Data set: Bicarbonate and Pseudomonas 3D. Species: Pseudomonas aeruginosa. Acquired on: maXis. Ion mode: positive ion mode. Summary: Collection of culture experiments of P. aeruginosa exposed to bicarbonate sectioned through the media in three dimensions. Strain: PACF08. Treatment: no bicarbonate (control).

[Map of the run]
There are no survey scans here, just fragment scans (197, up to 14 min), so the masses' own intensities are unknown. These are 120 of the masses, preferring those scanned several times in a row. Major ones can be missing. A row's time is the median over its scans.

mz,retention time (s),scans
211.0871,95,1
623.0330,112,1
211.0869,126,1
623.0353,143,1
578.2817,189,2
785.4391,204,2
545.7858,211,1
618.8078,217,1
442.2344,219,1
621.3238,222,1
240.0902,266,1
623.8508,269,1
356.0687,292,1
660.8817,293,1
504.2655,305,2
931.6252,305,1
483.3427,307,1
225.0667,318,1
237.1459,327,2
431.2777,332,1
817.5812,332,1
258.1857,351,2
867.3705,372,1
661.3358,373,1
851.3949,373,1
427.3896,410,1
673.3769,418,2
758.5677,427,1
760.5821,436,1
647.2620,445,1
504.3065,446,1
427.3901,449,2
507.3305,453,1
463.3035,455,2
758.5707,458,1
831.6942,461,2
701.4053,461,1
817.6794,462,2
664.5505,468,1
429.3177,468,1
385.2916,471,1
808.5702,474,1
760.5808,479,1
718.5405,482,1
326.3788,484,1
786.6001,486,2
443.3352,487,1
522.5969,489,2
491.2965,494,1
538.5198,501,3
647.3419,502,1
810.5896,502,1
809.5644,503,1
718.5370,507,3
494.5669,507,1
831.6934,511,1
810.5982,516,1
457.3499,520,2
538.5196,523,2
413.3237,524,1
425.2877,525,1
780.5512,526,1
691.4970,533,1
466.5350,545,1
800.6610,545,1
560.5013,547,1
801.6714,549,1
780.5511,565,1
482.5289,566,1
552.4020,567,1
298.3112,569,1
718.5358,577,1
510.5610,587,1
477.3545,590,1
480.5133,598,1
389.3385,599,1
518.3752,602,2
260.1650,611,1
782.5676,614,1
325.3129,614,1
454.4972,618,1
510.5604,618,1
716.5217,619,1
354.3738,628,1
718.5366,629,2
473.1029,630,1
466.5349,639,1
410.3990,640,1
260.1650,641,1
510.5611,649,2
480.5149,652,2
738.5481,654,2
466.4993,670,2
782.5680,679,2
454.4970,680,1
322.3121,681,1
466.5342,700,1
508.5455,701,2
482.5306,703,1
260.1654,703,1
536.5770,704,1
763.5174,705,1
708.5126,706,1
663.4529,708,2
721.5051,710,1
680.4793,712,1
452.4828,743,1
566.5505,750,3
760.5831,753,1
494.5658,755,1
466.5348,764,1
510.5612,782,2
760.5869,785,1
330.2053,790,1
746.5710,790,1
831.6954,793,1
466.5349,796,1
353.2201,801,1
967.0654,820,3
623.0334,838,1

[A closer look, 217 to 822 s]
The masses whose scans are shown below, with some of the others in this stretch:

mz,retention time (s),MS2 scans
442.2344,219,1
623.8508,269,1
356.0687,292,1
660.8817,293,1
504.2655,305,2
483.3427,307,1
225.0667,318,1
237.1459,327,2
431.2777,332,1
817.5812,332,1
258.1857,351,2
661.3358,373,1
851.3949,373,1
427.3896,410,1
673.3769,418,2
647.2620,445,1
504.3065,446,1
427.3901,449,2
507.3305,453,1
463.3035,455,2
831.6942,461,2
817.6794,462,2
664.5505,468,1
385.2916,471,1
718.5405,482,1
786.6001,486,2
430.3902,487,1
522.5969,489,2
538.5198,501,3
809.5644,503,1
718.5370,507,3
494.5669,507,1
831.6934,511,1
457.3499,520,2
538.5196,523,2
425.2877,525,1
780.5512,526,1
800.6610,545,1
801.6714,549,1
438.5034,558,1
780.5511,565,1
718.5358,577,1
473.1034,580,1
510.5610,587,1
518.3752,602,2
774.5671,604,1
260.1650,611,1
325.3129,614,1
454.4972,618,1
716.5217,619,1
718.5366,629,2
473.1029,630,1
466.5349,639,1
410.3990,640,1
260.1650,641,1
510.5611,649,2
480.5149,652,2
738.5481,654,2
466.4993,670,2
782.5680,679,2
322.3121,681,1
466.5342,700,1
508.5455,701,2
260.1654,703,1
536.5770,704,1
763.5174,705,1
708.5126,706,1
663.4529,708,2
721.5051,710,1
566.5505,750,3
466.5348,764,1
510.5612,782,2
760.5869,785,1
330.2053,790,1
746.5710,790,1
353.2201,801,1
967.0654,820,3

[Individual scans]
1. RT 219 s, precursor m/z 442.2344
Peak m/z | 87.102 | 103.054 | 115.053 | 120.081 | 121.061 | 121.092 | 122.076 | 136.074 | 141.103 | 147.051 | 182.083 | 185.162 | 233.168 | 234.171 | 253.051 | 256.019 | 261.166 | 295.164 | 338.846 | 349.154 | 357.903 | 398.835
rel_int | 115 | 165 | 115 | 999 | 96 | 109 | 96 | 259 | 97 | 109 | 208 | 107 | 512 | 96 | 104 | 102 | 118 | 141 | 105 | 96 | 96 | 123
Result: Best ion formula, uncertain: C24H32N3O5+. Estimated probability 0.80.
Possible structures for C24H31N3O5 [M+H]+ (probability): 0.18 Phe-Leu-Tyr, CC(C)CC(NC(=O)C(N)Cc1ccccc1)C(=O)NC(Cc1ccc(O)cc1)C(=O)O | 0.09 Phe-Ile-Tyr, CCC(C)C(NC(=O)C(N)Cc1ccccc1)C(=O)NC(Cc1ccc(O)cc1)C(=O)O | 0.07 Ile-Phe-Tyr, CCC(C)C(N)C(=O)NC(Cc1ccccc1)C(=O)NC(Cc1ccc(O)cc1)C(=O)O | 0.06 Leu-Phe-Tyr, CC(C)CC(N)C(=O)NC(Cc1ccccc1)C(=O)NC(Cc1ccc(O)cc1)C(=O)O | 0.60 other
Peaks: 103.054 C8H7+ | 115.053 C9H7+ | 120.081 C8H10N+ | 121.061 C3H9N2O3+ | 141.103 C7H13N2O+ | 182.083 C12H10N2+• | 253.051 C15H9O4+ | 295.164 C15H23N2O4+ | 349.154 C21H21N2O3+

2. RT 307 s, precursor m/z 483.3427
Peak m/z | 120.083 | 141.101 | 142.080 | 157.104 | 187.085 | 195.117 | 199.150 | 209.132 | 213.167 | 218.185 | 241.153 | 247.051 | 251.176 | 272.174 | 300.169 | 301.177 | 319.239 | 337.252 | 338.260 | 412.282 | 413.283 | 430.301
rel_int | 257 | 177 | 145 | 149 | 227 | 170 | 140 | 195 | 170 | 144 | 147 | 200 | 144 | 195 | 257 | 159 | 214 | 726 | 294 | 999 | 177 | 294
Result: C26H47N2O6+; most likely C26H43NO6 as [M+NH4]+. No structure assigned. Estimated probability 0.74. Class: Steroids and steroid derivatives.
Possible structures for C26H43NO6 [M+NH4]+ (probability): 0.04 CC(CCC(=O)NCC(=O)O)C1CCC2C3CC(O)C4CC(O)CCC4(C)C3CC(O)C12C | 0.04 CC(CCC(=O)NCC(=O)O)C1CCC2C3CC(O)C4C(O)CCCC4(C)C3CC(O)C12C | 0.03 glycocholic acid, CC(CCC(=O)NCC(=O)O)C1CCC2C3C(O)CC4CC(O)CCC4(C)C3CC(O)C12C | 0.89 other
Peaks: 141.101 C7H13N2O+ | 187.085 C11H11N2O+ | 195.117 C15H15+ | 209.132 C16H17+ | 241.153 C12H21N2O3+ | 251.176 C14H23N2O2+ | 300.169 C14H24N2O5+• | 301.177 C14H25N2O5+ | 319.239 C19H31N2O2+ | 337.252 C24H33O+ | 338.260 C24H34O+• | 412.282 C26H38NO3+

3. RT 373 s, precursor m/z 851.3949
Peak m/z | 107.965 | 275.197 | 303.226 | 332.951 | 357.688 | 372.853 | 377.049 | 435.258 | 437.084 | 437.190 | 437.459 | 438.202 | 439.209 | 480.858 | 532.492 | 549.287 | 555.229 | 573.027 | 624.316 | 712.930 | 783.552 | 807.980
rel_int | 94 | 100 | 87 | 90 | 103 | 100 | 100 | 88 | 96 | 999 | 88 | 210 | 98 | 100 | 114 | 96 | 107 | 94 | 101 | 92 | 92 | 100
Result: Best ion formula, uncertain: C48H60NaO12+. A better scan would help confirm this. Estimated probability 0.77.
Peaks: 275.197 C16H28NaO2+

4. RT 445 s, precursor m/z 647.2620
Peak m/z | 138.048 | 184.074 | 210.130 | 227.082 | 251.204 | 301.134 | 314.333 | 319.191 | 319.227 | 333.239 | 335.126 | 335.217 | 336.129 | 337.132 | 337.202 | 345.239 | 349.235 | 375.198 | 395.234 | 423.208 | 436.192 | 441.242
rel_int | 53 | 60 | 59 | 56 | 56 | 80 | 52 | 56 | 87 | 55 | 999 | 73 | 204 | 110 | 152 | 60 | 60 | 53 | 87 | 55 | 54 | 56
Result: Best ion formula, uncertain: C38H40NaO8+. Estimated probability 0.89.
Peaks: 319.191 C19H27O4+ | 319.227 C20H31O3+ | 337.202 C19H29O5+

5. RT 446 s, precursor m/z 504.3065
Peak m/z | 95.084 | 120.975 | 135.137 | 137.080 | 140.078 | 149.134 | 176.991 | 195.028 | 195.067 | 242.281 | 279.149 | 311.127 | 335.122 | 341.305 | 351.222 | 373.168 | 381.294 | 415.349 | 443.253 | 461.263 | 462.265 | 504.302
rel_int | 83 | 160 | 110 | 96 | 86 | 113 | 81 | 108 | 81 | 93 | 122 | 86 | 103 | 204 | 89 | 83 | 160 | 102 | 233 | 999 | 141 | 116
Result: Likely the lipid LPE 18:0 (C23H48NO7P, [M+Na]+). Estimated probability 0.74.
Peaks: 137.080 C5H13O4+ | 176.991 C3H7NaO5P+ | 311.127 C12H24O7P+ | 335.122 C12H25NaO7P+ | 341.305 C21H41O3+ | 381.294 C21H42NaO4+ | 443.253 C21H41NaO6P+ | 461.263 C21H43NaO7P+ | 504.302 precursor

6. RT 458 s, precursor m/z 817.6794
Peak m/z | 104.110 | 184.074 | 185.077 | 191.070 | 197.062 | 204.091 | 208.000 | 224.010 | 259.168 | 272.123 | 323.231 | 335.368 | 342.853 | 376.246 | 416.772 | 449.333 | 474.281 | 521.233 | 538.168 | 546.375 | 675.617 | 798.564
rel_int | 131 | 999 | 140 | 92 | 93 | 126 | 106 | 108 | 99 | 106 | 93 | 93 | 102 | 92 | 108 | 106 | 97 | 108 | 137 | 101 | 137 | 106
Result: Likely the lipid PC O-38:2 (C46H90NO7P, [M+NH4]+). Estimated probability 0.74.
Peaks: 191.070 C11H11O3+ | 208.000 C5H7NO6P+ | 259.168 C17H23O2+ | 323.231 C18H31N2O3+ | 335.368 C24H47+ | 376.246 C22H34NO4+

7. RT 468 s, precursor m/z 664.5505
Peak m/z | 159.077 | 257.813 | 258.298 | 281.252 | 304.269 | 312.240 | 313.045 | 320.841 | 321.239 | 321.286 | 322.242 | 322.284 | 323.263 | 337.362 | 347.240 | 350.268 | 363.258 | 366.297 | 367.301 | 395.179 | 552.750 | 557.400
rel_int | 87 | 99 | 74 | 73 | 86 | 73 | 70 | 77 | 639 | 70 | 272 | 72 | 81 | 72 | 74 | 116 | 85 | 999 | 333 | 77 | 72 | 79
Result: Best ion formula, uncertain: C40H74NO6+. A better scan would help confirm this.

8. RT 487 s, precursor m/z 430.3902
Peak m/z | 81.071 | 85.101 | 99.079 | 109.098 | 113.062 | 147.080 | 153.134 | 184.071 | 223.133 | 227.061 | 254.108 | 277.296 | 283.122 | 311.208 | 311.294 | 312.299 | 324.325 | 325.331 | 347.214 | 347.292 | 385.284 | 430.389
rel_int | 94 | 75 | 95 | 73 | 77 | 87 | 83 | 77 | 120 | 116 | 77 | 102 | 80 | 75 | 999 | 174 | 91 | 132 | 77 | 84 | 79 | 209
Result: Best ion formula, uncertain: C25H52NO4+. Estimated probability 0.57.
Peaks: 85.101 C6H13+ | 147.080 C10H11O+ | 311.294 C20H39O2+ | 324.325 C21H42NO+ | 430.389 precursor

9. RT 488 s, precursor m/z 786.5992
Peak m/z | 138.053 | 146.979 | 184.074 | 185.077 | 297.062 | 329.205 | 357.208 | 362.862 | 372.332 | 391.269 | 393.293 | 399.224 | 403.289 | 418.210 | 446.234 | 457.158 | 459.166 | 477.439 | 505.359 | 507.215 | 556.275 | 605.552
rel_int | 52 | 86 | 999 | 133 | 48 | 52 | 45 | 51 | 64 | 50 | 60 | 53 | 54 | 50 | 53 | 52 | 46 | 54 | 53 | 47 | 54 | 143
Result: Best ion formula, uncertain: C44H85NO8P+. Estimated probability 0.74. Class: Glycerophospholipids.
Peaks: 477.439 C28H62O3P+

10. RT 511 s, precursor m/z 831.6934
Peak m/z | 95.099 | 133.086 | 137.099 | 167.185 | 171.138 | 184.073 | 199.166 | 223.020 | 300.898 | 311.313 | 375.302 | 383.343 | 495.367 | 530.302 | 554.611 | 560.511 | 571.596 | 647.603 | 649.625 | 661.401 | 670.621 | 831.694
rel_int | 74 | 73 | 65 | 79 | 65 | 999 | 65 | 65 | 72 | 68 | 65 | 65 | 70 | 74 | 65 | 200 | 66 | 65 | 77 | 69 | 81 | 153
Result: Best ion formula, uncertain: C47H96N2O7P+. Estimated probability 0.74.
Peaks: 171.138 C10H19O2+ | 184.073 C5H15NO4P+ | 647.603 C41H79N2O3+ | 831.694 precursor

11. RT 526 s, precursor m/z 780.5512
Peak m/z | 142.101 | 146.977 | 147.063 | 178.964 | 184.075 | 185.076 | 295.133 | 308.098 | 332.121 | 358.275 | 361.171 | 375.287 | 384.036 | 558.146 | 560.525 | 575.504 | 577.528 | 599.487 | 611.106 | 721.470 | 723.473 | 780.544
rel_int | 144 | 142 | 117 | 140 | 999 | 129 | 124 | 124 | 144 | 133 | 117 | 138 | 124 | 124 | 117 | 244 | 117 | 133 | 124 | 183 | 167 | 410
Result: Best ion formula, uncertain: C44H79NO8P+. Estimated probability 0.74. Class: Glycerophospholipids.
Peaks: 184.075 C12H10NO+ | 295.133 C19H19O3+ | 358.275 C23H36NO2+ | 375.287 C24H39O3+ | 560.525 C33H70NO5+ | 575.504 C37H67O4+ | 577.528 C34H74O4P+ | 780.544 precursor

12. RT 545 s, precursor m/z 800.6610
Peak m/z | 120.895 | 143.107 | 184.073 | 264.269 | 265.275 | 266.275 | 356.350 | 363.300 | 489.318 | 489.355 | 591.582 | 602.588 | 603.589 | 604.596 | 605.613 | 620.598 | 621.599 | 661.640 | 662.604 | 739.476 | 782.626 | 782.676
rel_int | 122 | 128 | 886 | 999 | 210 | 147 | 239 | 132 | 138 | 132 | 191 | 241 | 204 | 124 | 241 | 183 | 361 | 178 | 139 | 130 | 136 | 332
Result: Precursor loses C6H12O6 to 620.598. Small ions: 143.107 C8H15O2+.

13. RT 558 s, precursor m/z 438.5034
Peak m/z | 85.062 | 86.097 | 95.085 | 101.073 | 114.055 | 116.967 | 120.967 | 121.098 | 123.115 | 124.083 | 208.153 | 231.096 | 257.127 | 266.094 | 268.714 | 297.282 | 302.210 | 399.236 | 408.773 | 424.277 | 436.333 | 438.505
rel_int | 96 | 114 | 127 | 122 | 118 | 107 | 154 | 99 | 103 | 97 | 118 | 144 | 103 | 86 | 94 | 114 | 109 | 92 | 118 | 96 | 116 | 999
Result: Best ion formula, uncertain: C30H64N+. A better scan would help confirm this.

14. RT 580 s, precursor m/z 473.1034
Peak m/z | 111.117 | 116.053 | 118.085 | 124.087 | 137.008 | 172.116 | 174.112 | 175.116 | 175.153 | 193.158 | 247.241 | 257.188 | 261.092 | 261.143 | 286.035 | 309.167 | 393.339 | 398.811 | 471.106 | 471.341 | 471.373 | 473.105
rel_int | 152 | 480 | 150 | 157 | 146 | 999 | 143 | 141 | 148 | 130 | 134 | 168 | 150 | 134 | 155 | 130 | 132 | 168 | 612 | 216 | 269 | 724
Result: Small ions: 118.085 C5H12NO2+, 111.117 C8H15+.

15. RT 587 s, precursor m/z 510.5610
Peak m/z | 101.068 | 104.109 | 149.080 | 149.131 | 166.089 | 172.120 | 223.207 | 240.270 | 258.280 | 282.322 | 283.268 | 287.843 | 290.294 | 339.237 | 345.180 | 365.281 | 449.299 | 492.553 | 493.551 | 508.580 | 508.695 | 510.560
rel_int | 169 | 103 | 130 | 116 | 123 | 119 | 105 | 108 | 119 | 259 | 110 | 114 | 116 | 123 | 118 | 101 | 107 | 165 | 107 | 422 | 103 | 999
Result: Best ion formula, uncertain: C34H72NO+. A better scan would help confirm this. Much of the strong signal is not assigned to this ion.

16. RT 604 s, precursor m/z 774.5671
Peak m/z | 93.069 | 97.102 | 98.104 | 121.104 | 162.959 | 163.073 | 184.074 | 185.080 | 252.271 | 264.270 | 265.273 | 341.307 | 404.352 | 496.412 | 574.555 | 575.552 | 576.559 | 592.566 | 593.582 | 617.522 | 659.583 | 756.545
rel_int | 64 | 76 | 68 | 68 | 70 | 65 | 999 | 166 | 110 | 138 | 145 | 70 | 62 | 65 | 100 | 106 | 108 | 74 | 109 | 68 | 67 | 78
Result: Best ion formula, uncertain: C42H81NO9P+. Estimated probability 0.66.
Peaks: 93.069 C7H9+ | 97.102 C7H13+ | 184.074 C5H15NO4P+ | 264.270 C18H34N+ | 404.352 C26H46NO2+ | 496.412 C26H59NO5P+ | 574.555 C38H72NO2+ | 575.552 C35H76O3P+ | 592.566 C38H74NO3+

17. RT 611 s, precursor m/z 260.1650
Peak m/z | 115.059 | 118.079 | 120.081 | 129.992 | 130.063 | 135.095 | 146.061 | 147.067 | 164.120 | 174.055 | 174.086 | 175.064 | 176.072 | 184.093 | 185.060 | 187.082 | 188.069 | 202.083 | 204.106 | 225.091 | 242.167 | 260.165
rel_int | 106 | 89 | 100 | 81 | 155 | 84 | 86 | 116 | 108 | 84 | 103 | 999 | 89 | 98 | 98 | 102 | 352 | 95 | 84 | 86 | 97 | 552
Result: Ion formula C16H22NO2+; adduct and structure open. A better scan would help confirm this.

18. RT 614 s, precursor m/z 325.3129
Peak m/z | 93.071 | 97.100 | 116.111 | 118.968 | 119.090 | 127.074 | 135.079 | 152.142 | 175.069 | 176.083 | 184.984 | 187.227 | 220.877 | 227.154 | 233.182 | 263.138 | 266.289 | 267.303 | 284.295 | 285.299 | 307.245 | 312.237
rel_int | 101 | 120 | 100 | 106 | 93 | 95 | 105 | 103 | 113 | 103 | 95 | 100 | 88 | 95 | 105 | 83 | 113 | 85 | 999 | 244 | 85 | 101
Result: Small ions: 97.100 C7H13+.

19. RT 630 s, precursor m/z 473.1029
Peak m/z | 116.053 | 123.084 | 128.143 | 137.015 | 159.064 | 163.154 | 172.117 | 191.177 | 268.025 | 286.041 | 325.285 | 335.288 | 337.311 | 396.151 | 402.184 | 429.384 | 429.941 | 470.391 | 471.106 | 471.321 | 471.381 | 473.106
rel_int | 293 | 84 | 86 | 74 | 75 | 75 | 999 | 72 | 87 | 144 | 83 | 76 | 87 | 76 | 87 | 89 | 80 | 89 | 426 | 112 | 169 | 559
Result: Small ions: 163.154 C6H19N4O+, 128.143 C8H18N+.

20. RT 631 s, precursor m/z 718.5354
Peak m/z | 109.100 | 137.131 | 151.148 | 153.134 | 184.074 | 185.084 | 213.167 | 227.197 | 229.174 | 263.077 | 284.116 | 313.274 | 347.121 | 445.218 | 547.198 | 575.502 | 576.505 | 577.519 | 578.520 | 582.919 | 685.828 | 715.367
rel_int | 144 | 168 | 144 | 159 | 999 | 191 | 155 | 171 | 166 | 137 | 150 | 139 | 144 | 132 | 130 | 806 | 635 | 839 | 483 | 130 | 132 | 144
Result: Best ion formula, uncertain: C39H77NO8P+. Estimated probability 0.74. Class: Glycerophospholipids.
Peaks: 109.100 C8H13+ | 137.131 C10H17+ | 151.148 C11H19+ | 184.074 C5H15NO4P+ | 185.084 C12H11NO+• | 284.116 C14H21O4P+• | 313.274 C19H37O3+ | 575.502 C37H67O4+ | 577.519 C37H69O4+

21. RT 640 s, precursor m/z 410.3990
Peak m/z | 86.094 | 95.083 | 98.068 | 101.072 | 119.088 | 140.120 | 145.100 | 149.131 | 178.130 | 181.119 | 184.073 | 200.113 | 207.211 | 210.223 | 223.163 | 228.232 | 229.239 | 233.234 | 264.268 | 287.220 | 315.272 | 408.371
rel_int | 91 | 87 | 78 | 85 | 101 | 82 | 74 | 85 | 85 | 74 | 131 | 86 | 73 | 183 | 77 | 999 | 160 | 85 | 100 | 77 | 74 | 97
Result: Best ion formula, uncertain: C26H52NO2+. Estimated probability 0.83.
Peaks: 145.100 C11H13+ | 149.131 C11H17+ | 207.211 C15H27+ | 228.232 C14H30NO+ | 264.268 C18H34N+

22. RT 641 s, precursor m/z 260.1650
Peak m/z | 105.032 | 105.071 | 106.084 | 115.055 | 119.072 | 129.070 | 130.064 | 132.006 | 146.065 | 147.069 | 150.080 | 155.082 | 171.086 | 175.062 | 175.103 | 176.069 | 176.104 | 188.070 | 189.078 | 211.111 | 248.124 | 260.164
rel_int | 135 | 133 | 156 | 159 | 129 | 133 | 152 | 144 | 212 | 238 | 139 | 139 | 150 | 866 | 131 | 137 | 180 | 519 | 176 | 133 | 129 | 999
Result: C16H22NO2+; most likely C16H21NO2 as [M+H]+. No structure assigned. Estimated probability 0.80.
Possible structures for C16H21NO2 [M+H]+ (probability): 0.13 2-heptyl-3-hydroxy-4(1H)-Quinolone, CCCCCCCc1nc2ccccc2c(O)c1O | 0.87 other
Peaks: 105.071 C8H9+ | 115.055 C9H7+ | 119.072 C8H9N+• | 129.070 C10H9+ | 130.064 C9H8N+ | 147.069 C9H9NO+• | 175.062 C10H9NO2+• | 176.069 C10H10NO2+ | 188.070 C11H10NO2+ | 189.078 C11H11NO2+• | 211.111 C15H15O+ | 260.164 precursor

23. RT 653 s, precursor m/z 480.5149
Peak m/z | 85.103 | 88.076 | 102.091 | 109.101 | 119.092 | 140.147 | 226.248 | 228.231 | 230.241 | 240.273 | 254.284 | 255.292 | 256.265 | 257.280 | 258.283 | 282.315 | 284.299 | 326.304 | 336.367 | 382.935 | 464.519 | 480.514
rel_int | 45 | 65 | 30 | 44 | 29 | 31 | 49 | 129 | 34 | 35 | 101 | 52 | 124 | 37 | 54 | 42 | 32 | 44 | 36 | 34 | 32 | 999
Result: Small ions: 109.101 C8H13+, 88.076 C4H10NO+. Ranked ion formulas (unconfirmed): C32H66NO+ 0.49.

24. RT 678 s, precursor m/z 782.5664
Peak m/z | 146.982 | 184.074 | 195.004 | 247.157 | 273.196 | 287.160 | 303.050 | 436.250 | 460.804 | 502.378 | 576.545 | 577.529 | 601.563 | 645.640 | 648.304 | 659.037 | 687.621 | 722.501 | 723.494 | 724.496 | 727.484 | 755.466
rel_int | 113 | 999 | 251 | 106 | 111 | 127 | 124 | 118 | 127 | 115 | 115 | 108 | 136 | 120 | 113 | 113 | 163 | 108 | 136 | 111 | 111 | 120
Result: A weak lead: PC 36:4, C44H80NO8P, [M+H]+. Estimated probability 0.57.
Peaks: 184.074 C5H15NO4P+ | 195.004 C5H8O6P+ | 247.157 C15H21NO2+• | 287.160 C11H28O6P+ | 723.494 C41H72O8P+ | 724.496 C40H71NO8P+

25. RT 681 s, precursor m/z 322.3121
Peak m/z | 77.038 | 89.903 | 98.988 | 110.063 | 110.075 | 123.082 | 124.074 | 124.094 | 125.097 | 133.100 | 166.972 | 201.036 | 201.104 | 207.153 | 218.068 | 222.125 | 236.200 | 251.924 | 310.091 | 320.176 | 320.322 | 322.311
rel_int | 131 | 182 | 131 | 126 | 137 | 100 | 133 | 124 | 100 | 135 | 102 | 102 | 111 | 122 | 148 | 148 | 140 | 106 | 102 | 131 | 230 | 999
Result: Small ions: 125.097 C8H13O+, 77.038 C6H5+.

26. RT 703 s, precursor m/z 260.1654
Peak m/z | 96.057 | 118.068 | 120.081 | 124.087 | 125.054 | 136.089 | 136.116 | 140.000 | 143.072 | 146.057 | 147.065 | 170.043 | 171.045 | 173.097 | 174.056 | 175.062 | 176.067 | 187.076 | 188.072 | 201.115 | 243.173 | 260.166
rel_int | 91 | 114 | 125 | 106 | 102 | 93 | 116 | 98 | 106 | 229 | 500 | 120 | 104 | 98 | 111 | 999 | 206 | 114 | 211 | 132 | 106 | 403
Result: [M+H]+ of C16H21NO2; probably 2-heptyl-3-hydroxy-4(1H)-Quinolone, CCCCCCCc1nc2ccccc2c(O)c1O or a near isomer.

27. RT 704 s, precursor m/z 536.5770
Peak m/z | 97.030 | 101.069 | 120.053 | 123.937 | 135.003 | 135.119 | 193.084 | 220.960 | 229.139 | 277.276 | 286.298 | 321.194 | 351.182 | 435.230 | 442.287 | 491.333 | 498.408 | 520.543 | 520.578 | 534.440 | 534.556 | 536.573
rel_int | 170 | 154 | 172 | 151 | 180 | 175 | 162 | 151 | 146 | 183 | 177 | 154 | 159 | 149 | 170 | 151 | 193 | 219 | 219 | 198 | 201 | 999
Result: Best ion formula, uncertain: C36H74NO+. Much of the strong signal is not assigned to this ion.

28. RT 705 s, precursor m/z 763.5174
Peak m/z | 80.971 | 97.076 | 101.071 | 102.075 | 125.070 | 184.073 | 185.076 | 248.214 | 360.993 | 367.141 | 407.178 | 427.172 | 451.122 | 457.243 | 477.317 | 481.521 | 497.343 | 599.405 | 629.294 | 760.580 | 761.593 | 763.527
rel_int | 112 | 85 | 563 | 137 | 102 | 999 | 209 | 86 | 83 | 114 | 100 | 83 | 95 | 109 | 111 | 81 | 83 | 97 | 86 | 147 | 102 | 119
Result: Small ions: 101.071 C4H9N2O+, 97.076 C5H9N2+.

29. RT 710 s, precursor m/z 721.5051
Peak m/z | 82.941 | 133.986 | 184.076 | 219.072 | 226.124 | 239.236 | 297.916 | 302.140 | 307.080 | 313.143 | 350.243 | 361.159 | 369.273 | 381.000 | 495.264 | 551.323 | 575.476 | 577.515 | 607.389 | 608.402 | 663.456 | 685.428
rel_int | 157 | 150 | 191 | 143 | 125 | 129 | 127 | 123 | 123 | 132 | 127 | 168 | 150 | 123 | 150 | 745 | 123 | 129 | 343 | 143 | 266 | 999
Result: Best ion formula, uncertain: C44H70N2O4P+. Another ion of the same compound would help confirm this.

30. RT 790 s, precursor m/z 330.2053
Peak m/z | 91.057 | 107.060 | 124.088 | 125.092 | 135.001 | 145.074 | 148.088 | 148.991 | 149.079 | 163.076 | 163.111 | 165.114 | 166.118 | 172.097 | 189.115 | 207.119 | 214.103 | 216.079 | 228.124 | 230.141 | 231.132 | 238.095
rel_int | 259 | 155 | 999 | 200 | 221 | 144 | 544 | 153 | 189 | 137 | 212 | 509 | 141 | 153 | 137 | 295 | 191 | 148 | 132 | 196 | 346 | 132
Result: Small ions: 107.060 C6H7N2+.

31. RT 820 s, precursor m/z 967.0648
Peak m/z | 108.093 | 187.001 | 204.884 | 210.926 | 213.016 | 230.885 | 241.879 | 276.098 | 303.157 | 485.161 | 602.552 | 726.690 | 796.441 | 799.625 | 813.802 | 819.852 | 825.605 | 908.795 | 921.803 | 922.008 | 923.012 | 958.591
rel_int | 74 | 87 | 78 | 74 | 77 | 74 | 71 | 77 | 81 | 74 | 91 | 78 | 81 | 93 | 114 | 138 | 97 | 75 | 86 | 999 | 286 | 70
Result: Precursor loses C2H7N to 922.008.

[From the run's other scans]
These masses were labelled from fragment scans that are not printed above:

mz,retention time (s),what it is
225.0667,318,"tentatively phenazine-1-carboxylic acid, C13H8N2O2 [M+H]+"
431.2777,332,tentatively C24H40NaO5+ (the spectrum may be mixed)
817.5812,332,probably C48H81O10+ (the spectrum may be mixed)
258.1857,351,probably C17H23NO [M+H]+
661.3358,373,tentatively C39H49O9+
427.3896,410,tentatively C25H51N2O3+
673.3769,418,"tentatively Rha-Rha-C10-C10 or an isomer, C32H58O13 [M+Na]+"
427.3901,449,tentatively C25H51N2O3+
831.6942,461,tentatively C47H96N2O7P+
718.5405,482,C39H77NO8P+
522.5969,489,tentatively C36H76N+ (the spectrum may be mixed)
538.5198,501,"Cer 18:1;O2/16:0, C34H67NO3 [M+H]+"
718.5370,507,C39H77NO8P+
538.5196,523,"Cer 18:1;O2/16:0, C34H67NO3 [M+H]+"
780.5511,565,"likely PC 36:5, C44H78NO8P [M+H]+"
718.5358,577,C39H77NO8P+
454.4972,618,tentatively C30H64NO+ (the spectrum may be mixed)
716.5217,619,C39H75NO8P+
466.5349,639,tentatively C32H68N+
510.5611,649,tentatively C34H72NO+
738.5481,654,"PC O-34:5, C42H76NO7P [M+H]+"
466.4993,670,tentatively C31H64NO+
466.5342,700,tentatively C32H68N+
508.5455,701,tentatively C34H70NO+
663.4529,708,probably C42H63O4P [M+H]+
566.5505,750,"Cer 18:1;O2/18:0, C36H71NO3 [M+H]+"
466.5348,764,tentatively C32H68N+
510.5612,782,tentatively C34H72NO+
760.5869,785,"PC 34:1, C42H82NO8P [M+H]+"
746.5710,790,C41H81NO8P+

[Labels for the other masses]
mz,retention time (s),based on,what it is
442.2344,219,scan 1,tentatively C24H32N3O5+
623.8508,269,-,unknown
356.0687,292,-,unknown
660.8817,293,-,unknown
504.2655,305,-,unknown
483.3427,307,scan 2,probably C26H43NO6 [M+NH4]+
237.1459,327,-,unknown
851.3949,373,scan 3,tentatively C48H60NaO12+
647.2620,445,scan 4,tentatively C38H40NaO8+
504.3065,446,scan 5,"likely LPE 18:0, C23H48NO7P [M+Na]+"
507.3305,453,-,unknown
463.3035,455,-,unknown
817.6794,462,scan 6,"likely PC O-38:2, C46H90NO7P [M+NH4]+"
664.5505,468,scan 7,tentatively C40H74NO6+
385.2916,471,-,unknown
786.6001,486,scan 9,tentatively C44H85NO8P+
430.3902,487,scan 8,tentatively C25H52NO4+
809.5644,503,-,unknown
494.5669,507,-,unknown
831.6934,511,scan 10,tentatively C47H96N2O7P+
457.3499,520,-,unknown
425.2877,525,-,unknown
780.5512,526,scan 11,tentatively C44H79NO8P+
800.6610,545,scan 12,unknown
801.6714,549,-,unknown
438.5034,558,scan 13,tentatively C30H64N+
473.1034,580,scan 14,unknown
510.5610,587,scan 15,tentatively C34H72NO+ (the spectrum may be mixed)
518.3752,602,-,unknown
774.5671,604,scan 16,tentatively C42H81NO9P+
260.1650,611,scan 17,probably C16H22NO2+
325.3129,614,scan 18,unknown
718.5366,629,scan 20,tentatively C39H77NO8P+
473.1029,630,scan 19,unknown
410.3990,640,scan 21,tentatively C26H52NO2+
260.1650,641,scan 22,probably C16H21NO2 [M+H]+
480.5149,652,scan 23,unknown
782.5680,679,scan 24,"tentatively PC 36:4, C44H80NO8P [M+H]+"
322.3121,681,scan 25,unknown
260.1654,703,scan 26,"likely 2-heptyl-3-hydroxy-4(1H)-Quinolone or an isomer, C16H21NO2 [M+H]+"
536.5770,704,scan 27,tentatively C36H74NO+ (the spectrum may be mixed)
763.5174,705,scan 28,unknown
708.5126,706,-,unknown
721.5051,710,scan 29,tentatively C44H70N2O4P+
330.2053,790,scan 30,unknown
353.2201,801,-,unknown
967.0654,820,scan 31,unknown